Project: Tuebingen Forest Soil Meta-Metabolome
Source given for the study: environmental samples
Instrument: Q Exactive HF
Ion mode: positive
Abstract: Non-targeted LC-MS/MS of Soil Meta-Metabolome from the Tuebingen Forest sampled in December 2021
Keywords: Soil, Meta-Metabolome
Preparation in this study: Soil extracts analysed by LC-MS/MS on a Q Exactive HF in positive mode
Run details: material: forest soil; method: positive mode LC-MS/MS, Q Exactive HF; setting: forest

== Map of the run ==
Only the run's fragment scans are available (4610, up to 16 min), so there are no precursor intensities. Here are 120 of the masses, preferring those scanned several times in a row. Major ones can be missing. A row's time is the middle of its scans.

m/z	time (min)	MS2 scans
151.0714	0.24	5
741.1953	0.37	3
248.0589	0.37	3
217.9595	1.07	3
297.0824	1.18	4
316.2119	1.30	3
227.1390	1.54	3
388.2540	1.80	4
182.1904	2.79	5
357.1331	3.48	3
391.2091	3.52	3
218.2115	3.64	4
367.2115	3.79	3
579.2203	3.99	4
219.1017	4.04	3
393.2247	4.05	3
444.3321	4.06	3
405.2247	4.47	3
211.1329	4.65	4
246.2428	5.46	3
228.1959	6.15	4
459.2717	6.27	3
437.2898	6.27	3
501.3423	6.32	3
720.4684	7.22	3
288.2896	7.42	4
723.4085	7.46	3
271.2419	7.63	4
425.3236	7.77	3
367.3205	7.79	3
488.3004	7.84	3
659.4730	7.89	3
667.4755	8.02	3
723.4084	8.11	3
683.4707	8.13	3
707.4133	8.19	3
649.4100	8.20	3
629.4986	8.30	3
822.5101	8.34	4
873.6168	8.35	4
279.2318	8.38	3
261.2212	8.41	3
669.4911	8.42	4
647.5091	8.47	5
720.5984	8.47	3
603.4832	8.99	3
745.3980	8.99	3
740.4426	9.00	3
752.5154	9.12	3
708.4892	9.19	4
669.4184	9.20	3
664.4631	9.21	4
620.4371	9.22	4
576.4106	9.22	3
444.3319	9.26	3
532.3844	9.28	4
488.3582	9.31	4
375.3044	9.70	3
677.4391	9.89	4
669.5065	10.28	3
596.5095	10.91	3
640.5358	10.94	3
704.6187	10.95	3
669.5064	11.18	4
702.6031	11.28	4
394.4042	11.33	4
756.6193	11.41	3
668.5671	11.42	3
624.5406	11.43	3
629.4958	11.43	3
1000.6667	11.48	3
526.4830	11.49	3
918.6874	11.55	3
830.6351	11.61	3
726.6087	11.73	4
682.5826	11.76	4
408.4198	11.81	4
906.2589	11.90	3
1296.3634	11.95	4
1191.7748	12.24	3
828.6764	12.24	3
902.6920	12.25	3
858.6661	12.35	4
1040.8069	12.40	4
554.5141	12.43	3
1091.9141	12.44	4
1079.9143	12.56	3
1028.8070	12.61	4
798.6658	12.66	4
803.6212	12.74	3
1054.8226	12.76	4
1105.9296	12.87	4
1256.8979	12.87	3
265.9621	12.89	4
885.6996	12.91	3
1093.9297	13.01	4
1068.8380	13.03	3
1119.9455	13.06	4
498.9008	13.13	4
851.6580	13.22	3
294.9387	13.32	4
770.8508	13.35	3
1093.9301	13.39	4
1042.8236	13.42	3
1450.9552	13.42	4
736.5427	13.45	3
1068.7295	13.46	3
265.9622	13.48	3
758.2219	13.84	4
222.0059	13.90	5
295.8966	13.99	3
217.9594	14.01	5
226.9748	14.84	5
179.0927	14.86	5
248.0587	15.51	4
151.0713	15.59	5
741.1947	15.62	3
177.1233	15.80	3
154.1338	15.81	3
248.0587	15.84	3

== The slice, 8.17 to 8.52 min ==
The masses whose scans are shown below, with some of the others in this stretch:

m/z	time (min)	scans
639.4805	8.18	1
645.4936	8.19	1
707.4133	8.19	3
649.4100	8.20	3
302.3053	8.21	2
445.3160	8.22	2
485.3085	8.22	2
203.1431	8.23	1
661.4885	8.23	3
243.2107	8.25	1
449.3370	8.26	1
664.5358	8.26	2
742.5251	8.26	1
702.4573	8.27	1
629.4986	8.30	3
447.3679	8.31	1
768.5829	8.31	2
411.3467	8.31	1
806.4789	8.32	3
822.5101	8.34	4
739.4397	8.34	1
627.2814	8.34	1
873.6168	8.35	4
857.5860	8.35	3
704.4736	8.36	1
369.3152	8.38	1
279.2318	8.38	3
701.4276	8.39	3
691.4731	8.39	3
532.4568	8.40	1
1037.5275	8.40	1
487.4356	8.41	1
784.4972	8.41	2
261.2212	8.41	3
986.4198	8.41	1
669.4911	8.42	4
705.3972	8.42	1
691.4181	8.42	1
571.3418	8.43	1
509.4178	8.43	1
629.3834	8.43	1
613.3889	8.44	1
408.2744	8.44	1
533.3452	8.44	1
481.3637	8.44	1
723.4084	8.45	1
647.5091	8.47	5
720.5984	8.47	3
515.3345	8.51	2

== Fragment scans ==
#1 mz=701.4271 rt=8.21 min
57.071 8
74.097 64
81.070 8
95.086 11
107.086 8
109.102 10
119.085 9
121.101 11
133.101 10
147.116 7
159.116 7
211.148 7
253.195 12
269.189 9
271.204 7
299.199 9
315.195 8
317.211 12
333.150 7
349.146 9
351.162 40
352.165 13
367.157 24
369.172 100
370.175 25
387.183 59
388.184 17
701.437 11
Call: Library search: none. No formula scored well. By mass alone: 119.085 C9H11+, 109.102 C8H13+, 107.086 C8H11+, 95.086 C7H11+, 81.070 C6H9+.

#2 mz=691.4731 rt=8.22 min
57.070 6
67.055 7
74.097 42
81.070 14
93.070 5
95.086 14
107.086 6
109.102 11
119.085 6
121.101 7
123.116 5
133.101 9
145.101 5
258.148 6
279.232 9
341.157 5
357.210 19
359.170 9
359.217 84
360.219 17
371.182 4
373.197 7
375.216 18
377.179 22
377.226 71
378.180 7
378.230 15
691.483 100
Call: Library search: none. No formula scored well. By mass alone: 119.085 C9H11+, 109.102 C8H13+, 107.086 C8H11+, 95.086 C7H11+, 93.070 C7H9+, 67.055 C5H7+.

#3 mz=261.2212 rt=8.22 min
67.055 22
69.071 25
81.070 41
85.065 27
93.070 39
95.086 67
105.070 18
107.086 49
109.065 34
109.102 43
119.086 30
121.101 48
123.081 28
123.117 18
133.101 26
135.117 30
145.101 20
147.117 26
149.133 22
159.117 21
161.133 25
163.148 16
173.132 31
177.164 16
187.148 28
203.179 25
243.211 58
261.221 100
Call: The ion is C18H29O+. (p = 1.00).
Peak formulas, by exact mass:
67.055 C5H7+
69.071 C5H9+
81.070 C6H9+
85.065 C5H9O+
93.070 C7H9+
95.086 C7H11+
105.070 C8H9+
107.086 C8H11+
109.065 C7H9O+
109.102 C8H13+
119.086 C9H11+
123.081 C8H11O+
149.133 C11H17+
161.133 C12H17+
163.148 C12H19+ loss of C6H10O
173.132 C13H17+ loss of C5H12O
177.164 C13H21+ loss of C5H8O
187.148 C14H19+ loss of C4H10O
203.179 C15H23+ loss of C3H6O
243.211 C18H27+ loss of H2O
261.221 precursor

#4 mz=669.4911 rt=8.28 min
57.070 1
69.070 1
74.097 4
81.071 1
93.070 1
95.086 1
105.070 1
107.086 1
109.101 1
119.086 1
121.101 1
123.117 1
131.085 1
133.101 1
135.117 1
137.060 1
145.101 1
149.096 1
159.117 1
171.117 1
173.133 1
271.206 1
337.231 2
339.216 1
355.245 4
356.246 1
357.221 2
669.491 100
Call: Tentative composition C36H70NaO9+. This scan alone may not settle the call. (p = 0.87).
Peak formulas, by exact mass:
57.070 C4H9+
69.070 C5H9+
81.071 C6H9+
93.070 C7H9+
95.086 C7H11+
105.070 C8H9+
107.086 C8H11+
109.101 C8H13+
119.086 C9H11+
131.085 C10H11+
137.060 C8H9O2+
149.096 C10H13O+
171.117 C13H15+
173.133 C13H17+
271.206 C19H27O+
339.216 C19H31O5+
669.491 precursor

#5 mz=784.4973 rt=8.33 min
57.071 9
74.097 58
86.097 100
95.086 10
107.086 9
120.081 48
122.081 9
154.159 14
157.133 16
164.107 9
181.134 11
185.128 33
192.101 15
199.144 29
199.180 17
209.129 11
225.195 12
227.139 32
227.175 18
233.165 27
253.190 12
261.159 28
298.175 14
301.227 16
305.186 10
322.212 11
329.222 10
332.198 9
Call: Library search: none. No formula scored well. By mass alone: 164.107 C10H14NO+, 157.133 C8H17N2O+, 154.159 C10H20N+, 122.081 C4H12NO3+, 120.081 C8H10N+, 107.086 C8H11+, 95.086 C7H11+, 86.097 C5H12N+, 74.097 C4H12N+. Possible markers: 120.081 (phenylalanine immonium), 86.097 (leucine or isoleucine immonium).

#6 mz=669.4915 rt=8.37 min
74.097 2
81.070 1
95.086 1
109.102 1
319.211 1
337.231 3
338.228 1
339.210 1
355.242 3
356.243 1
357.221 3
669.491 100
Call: Tentative composition C36H70NaO9+. This scan alone may not settle the call.

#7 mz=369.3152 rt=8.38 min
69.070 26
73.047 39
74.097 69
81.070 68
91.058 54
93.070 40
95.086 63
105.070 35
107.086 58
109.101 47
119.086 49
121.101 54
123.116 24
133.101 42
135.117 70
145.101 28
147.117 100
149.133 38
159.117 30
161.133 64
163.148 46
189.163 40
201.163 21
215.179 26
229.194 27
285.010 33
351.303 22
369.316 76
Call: The ion is C26H41O+. (p = 0.99).
Peak formulas, by exact mass:
69.070 C5H9+
81.070 C6H9+
93.070 C7H9+
95.086 C7H11+
105.070 C8H9+
107.086 C8H11+
109.101 C8H13+
119.086 C9H11+
149.133 C11H17+
161.133 C12H17+
163.148 C12H19+
189.163 C14H21+
201.163 C15H21+
215.179 C16H23+
369.316 precursor

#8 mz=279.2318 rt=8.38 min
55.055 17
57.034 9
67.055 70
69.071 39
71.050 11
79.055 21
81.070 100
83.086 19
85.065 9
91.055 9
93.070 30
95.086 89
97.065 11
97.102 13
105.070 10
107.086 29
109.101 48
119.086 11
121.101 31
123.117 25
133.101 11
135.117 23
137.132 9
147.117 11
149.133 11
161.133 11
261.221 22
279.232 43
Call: The ion is C18H31O2+. (p = 1.00). Likely class: Fatty Acyls.
Peak formulas, by exact mass:
55.055 C4H7+
57.034 C3H5O+
67.055 C5H7+
69.071 C5H9+
71.050 C4H7O+
79.055 C6H7+
81.070 C6H9+
83.086 C6H11+
85.065 C5H9O+
91.055 C7H7+
93.070 C7H9+
95.086 C7H11+
97.065 C6H9O+
97.102 C7H13+
105.070 C8H9+
107.086 C8H11+
109.101 C8H13+
119.086 C9H11+
137.132 C10H17+
149.133 C11H17+
161.133 C12H17+
261.221 C18H29O+ loss of H2O
279.232 precursor

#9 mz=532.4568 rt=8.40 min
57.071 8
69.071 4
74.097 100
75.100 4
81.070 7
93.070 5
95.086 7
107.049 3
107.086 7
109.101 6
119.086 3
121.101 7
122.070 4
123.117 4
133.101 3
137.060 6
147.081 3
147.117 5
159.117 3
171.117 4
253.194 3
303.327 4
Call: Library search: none. No formula scored well. By mass alone: 137.060 C8H9O2+, 109.101 C8H13+, 107.086 C8H11+, 95.086 C7H11+, 81.070 C6H9+.

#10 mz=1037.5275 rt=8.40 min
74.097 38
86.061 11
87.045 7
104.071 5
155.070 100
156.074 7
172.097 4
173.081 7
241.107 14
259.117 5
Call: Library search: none. No formula scored well. By mass alone: 173.081 C8H13O4+, 155.070 C8H11O3+, 104.071 C4H10NO2+, 87.045 C4H7O2+, 86.061 C4H8NO+.

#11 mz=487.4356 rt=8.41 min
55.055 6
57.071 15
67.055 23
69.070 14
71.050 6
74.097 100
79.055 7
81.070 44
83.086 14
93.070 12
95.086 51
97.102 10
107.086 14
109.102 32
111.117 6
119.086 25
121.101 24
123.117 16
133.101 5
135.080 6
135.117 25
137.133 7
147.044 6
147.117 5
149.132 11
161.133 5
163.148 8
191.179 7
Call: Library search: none. No formula scored well. By mass alone: 149.132 C11H17+, 137.133 C10H17+, 135.080 C9H11O+, 119.086 C9H11+, 111.117 C8H15+, 109.102 C8H13+, 107.086 C8H11+, 97.102 C7H13+, 95.086 C7H11+, 93.070 C7H9+, 81.070 C6H9+.

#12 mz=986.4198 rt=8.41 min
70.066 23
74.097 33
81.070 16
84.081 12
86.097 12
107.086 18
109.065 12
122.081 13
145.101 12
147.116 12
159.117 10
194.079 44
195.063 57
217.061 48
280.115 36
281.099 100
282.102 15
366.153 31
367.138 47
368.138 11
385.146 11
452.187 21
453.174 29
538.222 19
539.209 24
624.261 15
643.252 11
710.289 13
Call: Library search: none. No formula scored well. By mass alone: 122.081 C4H12NO3+, 109.065 C7H9O+, 107.086 C8H11+, 86.097 C5H12N+, 84.081 C5H10N+, 81.070 C6H9+, 70.066 C4H8N+. Possible markers: 70.066 (proline immonium).

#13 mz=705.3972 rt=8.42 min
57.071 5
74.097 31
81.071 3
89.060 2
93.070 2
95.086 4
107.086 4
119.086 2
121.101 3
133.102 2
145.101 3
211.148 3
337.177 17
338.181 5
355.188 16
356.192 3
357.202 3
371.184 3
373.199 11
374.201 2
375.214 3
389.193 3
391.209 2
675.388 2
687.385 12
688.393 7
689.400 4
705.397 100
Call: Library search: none. No formula scored well. By mass alone: 119.086 C9H11+, 107.086 C8H11+, 95.086 C7H11+, 93.070 C7H9+, 89.060 C4H9O2+.

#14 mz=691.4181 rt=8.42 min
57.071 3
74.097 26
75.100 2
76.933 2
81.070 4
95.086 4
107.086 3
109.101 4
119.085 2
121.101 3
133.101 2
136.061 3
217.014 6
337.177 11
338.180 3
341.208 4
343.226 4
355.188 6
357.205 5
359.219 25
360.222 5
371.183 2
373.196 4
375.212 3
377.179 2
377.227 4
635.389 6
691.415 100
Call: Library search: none. No formula scored well. By mass alone: 109.101 C8H13+, 107.086 C8H11+, 95.086 C7H11+.

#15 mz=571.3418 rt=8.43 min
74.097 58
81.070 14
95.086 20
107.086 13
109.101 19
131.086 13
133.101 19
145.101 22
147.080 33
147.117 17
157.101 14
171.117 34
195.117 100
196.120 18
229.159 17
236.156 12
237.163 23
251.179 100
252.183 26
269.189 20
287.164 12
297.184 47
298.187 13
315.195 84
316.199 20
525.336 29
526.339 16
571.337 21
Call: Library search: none. No formula scored well. Mass differences fit CH2O2 to 525.336. By mass alone: 171.117 C13H15+, 157.101 C12H13+, 147.080 C10H11O+, 131.086 C10H11+, 109.101 C8H13+, 107.086 C8H11+, 95.086 C7H11+, 81.070 C6H9+.

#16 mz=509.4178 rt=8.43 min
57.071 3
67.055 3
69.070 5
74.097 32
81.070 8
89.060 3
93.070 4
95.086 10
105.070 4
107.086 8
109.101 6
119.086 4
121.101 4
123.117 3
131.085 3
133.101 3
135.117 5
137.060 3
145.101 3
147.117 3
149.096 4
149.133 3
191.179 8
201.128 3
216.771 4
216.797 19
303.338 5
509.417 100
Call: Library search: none. No formula scored well. By mass alone: 149.133 C11H17+, 149.096 C10H13O+, 137.060 C8H9O2+, 119.086 C9H11+, 109.101 C8H13+, 107.086 C8H11+, 105.070 C8H9+, 93.070 C7H9+, 81.070 C6H9+, 67.055 C5H7+.

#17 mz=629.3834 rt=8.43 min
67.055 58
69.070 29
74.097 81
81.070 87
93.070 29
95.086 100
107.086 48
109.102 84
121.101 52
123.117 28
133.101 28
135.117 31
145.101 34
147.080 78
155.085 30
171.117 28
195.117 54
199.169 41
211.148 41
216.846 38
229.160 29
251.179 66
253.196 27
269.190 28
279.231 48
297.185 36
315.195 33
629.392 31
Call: Tentative composition C40H53O6+. This ion alone may not settle the call. (p = 0.89).
Peak formulas, by exact mass:
67.055 C5H7+
69.070 C5H9+
81.070 C6H9+
93.070 C7H9+
95.086 C7H11+
107.086 C8H11+
109.102 C8H13+
147.080 C10H11O+
155.085 C12H11+
171.117 C13H15+
195.117 C15H15+
199.169 C12H23O2+
211.148 C16H19+
229.160 C16H21O+
251.179 C19H23+
253.196 C19H25+
269.190 C19H25O+
279.231 C18H31O2+
297.185 C20H25O2+
315.195 C20H27O3+
629.392 precursor

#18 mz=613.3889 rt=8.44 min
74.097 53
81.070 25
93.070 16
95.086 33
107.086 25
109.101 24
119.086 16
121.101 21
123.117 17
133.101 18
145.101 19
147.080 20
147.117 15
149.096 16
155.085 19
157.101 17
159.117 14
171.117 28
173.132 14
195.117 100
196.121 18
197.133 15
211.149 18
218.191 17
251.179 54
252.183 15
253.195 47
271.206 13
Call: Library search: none. No formula scored well. By mass alone: 173.132 C13H17+, 171.117 C13H15+, 157.101 C12H13+, 149.096 C10H13O+, 147.080 C10H11O+, 119.086 C9H11+, 109.101 C8H13+, 107.086 C8H11+, 95.086 C7H11+, 93.070 C7H9+, 81.070 C6H9+.

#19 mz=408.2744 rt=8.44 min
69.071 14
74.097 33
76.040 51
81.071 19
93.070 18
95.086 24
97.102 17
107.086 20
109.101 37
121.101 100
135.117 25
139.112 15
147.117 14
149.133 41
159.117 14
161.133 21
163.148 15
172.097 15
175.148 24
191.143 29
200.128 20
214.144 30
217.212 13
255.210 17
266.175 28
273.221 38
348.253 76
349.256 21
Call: C23H38NO5+; most likely C23H37NO5 as [M+H]+. No structure assigned. (p = 0.95).
Peak formulas, by exact mass:
69.071 C5H9+
74.097 C4H12N+
76.040 C2H6NO2+
81.071 C6H9+
93.070 C7H9+
95.086 C7H11+
97.102 C7H13+
107.086 C8H11+
109.101 C8H13+
139.112 C9H15O+
149.133 C11H17+
161.133 C12H17+
163.148 C12H19+
172.097 C8H14NO3+
175.148 C13H19+
191.143 C13H19O+
200.128 C10H18NO3+
214.144 C11H20NO3+
255.210 C19H27+
266.175 C15H24NO3+
273.221 C19H29O+
348.253 C21H34NO3+ loss of C2H4O2

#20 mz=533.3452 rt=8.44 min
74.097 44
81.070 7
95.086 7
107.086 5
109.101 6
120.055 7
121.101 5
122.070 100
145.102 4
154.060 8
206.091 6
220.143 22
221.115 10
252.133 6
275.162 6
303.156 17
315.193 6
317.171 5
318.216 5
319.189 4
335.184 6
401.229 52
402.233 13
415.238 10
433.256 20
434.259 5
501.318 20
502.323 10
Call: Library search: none. No formula scored well. By mass alone: 109.101 C8H13+, 107.086 C8H11+, 95.086 C7H11+, 81.070 C6H9+.

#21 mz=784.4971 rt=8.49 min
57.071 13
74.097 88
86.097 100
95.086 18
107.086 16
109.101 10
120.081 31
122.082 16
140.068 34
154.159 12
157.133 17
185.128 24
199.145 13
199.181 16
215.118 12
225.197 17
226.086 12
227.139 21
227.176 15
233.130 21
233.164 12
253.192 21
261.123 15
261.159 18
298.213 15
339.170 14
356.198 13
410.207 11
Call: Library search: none. No formula scored well. By mass alone: 157.133 C8H17N2O+, 154.159 C10H20N+, 122.082 C4H12NO3+, 120.081 C8H10N+, 109.101 C8H13+, 107.086 C8H11+, 95.086 C7H11+, 86.097 C5H12N+. Possible markers: 120.081 (phenylalanine immonium), 86.097 (leucine or isoleucine immonium).

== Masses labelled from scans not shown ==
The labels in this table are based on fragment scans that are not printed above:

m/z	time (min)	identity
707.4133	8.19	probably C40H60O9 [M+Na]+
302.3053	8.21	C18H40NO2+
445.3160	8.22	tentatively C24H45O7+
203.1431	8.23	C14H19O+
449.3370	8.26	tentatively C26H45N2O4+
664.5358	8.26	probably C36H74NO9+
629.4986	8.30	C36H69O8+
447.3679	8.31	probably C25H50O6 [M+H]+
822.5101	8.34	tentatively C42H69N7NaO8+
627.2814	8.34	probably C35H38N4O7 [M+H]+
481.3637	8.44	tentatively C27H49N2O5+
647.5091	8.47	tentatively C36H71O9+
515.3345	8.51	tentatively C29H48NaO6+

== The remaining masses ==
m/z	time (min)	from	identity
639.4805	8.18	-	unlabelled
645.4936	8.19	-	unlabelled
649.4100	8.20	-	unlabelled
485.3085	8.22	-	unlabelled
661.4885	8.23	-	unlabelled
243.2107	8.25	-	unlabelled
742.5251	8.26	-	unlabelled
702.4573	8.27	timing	probably [M+NH4]+ of the molecule that gives 707.4133 (C40H60O9)
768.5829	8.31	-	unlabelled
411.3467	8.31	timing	probably [M+H-2H2O]+ of the molecule that gives 447.3679 (C25H50O6)
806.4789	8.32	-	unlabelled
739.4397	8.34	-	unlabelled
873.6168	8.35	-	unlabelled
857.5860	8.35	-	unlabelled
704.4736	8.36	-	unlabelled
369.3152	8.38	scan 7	C26H41O+
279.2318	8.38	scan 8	C18H31O2+
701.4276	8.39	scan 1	unlabelled
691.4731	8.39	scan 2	unlabelled
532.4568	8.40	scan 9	unlabelled
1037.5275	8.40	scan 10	unlabelled
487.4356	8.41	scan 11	unlabelled
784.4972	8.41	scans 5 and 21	unlabelled
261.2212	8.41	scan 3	C18H29O+
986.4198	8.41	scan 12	unlabelled
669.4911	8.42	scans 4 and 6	tentatively C36H70NaO9+
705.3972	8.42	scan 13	unlabelled
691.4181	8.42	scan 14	unlabelled
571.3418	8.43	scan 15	unlabelled
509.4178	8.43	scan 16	unlabelled
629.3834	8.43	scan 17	tentatively C40H53O6+
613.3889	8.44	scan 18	unlabelled
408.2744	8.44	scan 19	probably C23H37NO5 [M+H]+
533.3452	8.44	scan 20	unlabelled
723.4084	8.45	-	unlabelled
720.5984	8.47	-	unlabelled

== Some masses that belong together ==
- At 8.19 min, 2 masses probably come from one molecule, C40H60O9: 707.4133 [M+Na]+ and 702.4573 [M+NH4]+.
- At 8.31 min, 2 masses probably come from one molecule, C25H50O6: 447.3679 [M+H]+ and 411.3467 [M+H-2H2O]+.